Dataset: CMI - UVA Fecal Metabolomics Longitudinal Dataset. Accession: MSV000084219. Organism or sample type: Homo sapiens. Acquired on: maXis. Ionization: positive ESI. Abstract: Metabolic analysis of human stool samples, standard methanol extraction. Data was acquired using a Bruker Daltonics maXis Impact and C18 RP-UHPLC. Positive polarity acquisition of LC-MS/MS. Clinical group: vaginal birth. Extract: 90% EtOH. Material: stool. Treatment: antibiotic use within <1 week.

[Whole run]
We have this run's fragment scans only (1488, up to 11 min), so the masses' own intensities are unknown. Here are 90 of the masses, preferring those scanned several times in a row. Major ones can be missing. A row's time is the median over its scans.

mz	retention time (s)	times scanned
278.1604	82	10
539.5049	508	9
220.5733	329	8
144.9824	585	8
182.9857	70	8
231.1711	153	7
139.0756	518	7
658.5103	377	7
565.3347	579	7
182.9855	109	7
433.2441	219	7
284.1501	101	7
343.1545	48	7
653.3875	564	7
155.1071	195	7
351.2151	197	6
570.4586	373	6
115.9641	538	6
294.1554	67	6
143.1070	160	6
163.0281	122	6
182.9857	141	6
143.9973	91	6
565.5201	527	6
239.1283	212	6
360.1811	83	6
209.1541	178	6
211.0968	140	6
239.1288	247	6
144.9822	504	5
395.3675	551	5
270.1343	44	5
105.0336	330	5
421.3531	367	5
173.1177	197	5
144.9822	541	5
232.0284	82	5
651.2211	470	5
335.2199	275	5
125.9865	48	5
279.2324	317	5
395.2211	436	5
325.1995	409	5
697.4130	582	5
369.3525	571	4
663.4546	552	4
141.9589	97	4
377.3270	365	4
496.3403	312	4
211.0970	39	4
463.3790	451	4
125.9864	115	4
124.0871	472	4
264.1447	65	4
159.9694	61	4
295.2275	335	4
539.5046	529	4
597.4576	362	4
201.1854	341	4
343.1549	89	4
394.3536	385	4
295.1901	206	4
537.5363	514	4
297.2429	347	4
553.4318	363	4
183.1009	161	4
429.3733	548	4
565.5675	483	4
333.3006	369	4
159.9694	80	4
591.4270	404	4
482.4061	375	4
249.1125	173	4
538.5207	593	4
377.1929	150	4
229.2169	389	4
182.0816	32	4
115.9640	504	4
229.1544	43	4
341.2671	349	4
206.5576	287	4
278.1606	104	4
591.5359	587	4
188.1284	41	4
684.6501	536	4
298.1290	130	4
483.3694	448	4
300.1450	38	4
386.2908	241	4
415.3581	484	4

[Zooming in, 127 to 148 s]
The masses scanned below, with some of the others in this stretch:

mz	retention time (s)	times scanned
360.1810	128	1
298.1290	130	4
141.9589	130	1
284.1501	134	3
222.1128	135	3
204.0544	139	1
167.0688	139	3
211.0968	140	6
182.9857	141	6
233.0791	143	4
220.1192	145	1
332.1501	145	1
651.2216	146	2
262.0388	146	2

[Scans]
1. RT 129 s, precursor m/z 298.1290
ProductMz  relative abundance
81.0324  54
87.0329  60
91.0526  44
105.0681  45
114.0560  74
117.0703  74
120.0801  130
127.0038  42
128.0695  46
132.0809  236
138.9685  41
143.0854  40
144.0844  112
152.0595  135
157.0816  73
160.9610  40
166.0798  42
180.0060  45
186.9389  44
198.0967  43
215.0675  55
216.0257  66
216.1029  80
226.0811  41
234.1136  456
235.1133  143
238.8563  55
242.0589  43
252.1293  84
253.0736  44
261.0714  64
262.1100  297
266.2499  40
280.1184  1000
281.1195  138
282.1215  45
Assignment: Ion C14H20NO6+, likely [M+H]+ of C14H19NO6; structure open.
Annotated peaks: 280.1184: C14H18NO5+ (loss of H2O) | 234.1136: C13H16NO3+ (loss of CH2O2 + H2O) | 216.1029: C13H14NO2+ | 198.0967: C6H16NO6+ | 132.0809: C9H10N+ | 120.0801: C8H10N+ | 117.0703: C9H9+ | 114.0560: C5H8NO2+

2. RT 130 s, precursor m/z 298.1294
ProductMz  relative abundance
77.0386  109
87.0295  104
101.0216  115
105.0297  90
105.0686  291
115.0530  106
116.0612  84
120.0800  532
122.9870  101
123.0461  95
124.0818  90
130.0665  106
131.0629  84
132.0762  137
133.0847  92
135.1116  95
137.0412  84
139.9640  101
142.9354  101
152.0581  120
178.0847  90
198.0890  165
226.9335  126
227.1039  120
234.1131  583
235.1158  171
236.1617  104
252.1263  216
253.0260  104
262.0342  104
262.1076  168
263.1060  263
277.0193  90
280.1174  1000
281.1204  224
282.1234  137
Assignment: The ion is C14H20NO6+.

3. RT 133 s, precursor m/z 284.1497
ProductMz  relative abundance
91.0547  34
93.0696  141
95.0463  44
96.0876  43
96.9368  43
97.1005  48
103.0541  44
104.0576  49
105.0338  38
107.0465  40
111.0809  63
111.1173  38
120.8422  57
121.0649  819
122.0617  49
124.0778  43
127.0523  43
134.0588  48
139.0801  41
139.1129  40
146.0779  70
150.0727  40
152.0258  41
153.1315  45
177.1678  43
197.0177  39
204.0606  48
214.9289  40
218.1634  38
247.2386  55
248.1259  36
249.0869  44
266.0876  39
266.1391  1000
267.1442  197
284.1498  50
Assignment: Ion C14H22NO5+, likely [M+H]+ of C14H21NO5; structure open. A better scan would help confirm this.
Annotated peaks: 284.1498: C14H22NO5+ precursor | 266.1391: C14H20NO4+ (loss of H2O) | 139.1129: C9H15O+ | 121.0649: C8H9O+ | 111.0809: C7H11O+ | 103.0541: C8H7+ | 97.1005: C7H13+ | 93.0696: C7H9+

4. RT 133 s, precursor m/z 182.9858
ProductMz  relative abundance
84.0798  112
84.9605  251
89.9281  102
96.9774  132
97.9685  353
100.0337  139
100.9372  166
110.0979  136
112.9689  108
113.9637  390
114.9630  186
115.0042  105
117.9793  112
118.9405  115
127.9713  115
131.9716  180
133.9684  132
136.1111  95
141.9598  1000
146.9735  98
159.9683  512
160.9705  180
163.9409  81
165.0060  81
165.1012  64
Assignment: Likely inorganic or metal-containing ion.

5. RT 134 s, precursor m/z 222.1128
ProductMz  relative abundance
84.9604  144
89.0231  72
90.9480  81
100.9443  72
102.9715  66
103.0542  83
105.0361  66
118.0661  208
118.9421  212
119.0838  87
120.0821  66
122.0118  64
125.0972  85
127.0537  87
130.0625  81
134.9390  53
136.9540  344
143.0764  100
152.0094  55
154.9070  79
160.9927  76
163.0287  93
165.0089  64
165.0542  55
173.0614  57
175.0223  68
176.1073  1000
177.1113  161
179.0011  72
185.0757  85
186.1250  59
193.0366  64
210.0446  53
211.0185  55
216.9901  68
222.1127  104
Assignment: Ion C12H16NO3+, likely [M+H]+ of C12H15NO3; structure open.
Annotated peaks: 222.1127: C12H16NO3+ precursor | 176.1073: C11H14NO+ (loss of CH2O2) | 165.0542: C9H9O3+ (loss of C3H7N) | 127.0537: C10H7+ | 125.0972: C8H13O+ (loss of C4H3NO2) | 118.0661: C8H8N+ | 103.0542: C8H7+ | 89.0231: C3H5O3+

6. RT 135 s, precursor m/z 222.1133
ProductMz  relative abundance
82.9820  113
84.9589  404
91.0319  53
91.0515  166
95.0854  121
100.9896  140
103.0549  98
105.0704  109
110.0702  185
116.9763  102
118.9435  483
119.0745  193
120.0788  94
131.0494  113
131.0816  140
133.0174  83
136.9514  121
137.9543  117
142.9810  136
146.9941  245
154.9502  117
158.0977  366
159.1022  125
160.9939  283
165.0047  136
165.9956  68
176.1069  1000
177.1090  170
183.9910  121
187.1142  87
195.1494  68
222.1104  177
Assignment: The ion is C12H16NO3+. A better scan would help confirm this. Much of the strong signal is not assigned to this ion.

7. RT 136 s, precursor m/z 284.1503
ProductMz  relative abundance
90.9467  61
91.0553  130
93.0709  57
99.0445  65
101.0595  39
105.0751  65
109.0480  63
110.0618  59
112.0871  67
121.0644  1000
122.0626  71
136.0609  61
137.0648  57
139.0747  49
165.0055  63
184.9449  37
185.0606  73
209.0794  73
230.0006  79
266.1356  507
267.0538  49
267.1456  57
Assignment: Best ion formula, uncertain: C14H22NO5+. A better scan would help confirm this.
Annotated peaks: 185.0606: C12H9O2+ | 139.0747: C8H11O2+ | 136.0609: C4H10NO4+ | 121.0644: C8H9O+ | 99.0445: C5H7O2+ | 93.0709: C7H9+ | 91.0553: C7H7+

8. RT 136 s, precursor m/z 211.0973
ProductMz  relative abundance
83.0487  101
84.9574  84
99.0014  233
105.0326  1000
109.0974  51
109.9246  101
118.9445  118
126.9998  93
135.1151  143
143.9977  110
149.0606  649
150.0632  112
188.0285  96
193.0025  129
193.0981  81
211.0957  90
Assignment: The ion is C11H15O4+. A better scan would help confirm this.

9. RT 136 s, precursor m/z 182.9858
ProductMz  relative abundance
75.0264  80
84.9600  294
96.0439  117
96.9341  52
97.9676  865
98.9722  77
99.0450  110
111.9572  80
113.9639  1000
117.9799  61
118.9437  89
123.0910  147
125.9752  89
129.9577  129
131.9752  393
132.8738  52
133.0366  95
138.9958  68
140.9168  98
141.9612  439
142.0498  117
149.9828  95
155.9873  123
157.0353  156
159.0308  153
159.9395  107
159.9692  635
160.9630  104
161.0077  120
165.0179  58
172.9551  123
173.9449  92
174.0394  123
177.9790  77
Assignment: Likely inorganic or metal-containing ion.

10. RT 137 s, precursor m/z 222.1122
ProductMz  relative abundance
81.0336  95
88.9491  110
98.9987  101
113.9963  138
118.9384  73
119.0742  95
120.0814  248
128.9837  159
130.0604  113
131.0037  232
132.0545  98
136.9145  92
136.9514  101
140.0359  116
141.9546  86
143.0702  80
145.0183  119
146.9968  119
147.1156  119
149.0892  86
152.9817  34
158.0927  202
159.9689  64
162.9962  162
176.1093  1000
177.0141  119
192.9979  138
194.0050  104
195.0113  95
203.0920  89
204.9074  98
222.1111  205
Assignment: The ion is C12H16NO3+. A better scan would help confirm this. Much of the strong signal is not assigned to this ion.

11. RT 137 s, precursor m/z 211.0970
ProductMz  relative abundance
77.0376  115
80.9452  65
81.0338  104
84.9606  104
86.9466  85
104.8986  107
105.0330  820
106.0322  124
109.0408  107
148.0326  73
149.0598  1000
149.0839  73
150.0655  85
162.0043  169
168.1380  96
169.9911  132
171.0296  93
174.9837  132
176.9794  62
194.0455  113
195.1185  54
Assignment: [M+H]+ of C11H14O4; best candidate, uncertain: 2-(2-Hydroxyethoxy)ethyl benzoate, O=C(OCCOCCO)c1ccccc1. Likely class: Benzene and substituted derivatives.
Ranked candidates for C11H14O4 [M+H]+: 56% 2-(2-Hydroxyethoxy)ethyl benzoate, O=C(OCCOCCO)c1ccccc1 | 18% 2-(methoxymethoxy)ethyl benzoate, COCOCCOC(=O)c1ccccc1 | 26% other
Annotated peaks: 149.0598: C9H9O2+ (loss of C2H6O2) | 105.0330: C7H5O+ | 81.0338: C5H5O+

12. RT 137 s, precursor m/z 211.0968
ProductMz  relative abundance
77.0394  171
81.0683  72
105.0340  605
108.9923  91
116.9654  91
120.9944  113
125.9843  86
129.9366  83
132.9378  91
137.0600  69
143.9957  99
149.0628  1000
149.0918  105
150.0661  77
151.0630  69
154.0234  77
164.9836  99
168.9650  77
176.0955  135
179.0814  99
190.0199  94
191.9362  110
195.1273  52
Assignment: Best ion formula, uncertain: C11H15O4+. Much of the strong signal is not assigned to this ion.

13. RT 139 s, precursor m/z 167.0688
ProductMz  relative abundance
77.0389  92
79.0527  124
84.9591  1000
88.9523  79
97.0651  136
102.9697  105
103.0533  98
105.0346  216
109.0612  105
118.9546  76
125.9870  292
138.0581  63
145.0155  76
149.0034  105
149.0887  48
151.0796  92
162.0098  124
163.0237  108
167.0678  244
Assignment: Fragments with one fitting formula: 97.0651 C6H9O+, 77.0389 C6H5+. No confident formula. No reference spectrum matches.

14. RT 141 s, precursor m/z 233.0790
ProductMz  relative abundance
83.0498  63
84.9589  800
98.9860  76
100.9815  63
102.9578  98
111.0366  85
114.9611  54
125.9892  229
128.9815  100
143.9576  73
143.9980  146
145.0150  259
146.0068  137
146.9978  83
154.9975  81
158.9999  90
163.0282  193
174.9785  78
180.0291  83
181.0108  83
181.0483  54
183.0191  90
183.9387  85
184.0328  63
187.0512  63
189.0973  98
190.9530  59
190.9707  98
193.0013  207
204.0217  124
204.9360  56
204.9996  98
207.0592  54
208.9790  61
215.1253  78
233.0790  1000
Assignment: The ion is C11H14NaO4+. This ion alone may not settle the call. Much of the strong signal is not assigned to this ion.

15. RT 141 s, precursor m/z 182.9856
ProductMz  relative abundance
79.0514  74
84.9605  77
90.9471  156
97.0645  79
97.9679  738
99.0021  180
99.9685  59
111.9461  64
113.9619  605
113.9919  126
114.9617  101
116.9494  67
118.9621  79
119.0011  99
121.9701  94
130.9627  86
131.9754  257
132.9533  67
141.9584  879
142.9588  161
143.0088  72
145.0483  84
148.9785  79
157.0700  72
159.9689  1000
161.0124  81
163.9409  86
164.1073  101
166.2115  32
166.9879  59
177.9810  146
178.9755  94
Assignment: Likely inorganic or metal-containing ion.

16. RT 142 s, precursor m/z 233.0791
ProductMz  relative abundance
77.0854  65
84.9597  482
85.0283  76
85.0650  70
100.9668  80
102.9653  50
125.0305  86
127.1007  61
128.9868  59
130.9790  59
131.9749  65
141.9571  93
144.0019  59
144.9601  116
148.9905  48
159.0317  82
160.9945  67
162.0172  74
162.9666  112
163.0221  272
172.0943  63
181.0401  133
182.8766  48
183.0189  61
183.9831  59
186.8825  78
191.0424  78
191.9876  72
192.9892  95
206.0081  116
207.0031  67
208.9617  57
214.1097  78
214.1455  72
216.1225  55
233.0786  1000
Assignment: The ion is C11H14NaO4+. This ion alone may not settle the call. Much of the strong signal is not assigned to this ion.

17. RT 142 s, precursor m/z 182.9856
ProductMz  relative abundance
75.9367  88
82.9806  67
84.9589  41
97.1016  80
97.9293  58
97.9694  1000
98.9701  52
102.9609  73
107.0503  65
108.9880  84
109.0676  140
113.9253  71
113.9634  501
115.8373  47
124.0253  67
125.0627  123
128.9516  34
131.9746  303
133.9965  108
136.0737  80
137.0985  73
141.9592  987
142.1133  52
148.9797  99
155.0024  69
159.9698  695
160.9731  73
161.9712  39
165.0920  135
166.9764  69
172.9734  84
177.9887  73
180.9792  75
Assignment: Likely inorganic or metal-containing ion.

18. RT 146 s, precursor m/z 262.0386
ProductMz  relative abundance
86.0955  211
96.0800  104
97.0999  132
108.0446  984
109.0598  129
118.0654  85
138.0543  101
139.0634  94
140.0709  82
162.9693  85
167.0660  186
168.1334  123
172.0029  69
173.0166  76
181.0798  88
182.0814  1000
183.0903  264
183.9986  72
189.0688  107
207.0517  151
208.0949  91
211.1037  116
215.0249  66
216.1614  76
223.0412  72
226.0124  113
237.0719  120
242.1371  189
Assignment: Ion C9H12NO6S+, likely [M+H]+ of C9H11NO6S; structure open.
Ranked candidates for C9H11NO6S [M+H]+: 21% 2-methoxyacetaminophen sulfate, COc1cc(OS(=O)(=O)O)ccc1NC(C)=O | 7% (4-acetamido-2-methoxyphenyl) hydrogen sulfate, COc1cc(NC(C)=O)ccc1OS(=O)(=O)O | 72% other
Annotated peaks: 182.0814: C9H12NO3+ (loss of SO3) | 162.9693: C4H3O5S+ (loss of C5H9NO) | 140.0709: C7H10NO2+ | 138.0543: C7H8NO2+ | 118.0654: C8H8N+ | 108.0446: C6H6NO+ | 96.0800: C6H10N+

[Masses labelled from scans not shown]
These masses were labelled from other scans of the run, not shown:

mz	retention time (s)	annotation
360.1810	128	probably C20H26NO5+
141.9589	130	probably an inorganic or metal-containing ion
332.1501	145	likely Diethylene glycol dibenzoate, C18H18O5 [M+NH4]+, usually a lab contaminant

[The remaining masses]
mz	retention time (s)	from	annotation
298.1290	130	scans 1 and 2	probably C14H19NO6 [M+H]+
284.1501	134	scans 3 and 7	probably C14H21NO5 [M+H]+
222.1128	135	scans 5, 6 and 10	probably C12H15NO3 [M+H]+
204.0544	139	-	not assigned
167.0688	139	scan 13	not assigned
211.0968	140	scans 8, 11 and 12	tentatively 2-(2-Hydroxyethoxy)ethyl benzoate, C11H14O4 [M+H]+, usually a lab contaminant
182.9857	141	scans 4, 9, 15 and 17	probably an inorganic or metal-containing ion
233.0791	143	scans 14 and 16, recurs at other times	probably C11H14NaO4+ (the spectrum may be mixed) (perhaps background, or a peak's tail)
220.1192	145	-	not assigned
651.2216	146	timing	probably [2M+Na]+ of the molecule that gives 332.1501 (likely Diethylene glycol dibenzoate), usually a lab contaminant
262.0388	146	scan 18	probably C9H11NO6S [M+H]+

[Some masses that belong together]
- At 145 s, 2 masses probably come from one molecule, likely Diethylene glycol dibenzoate (C18H18O5), usually a lab contaminant: 332.1501 [M+NH4]+ and 651.2216 [2M+Na]+.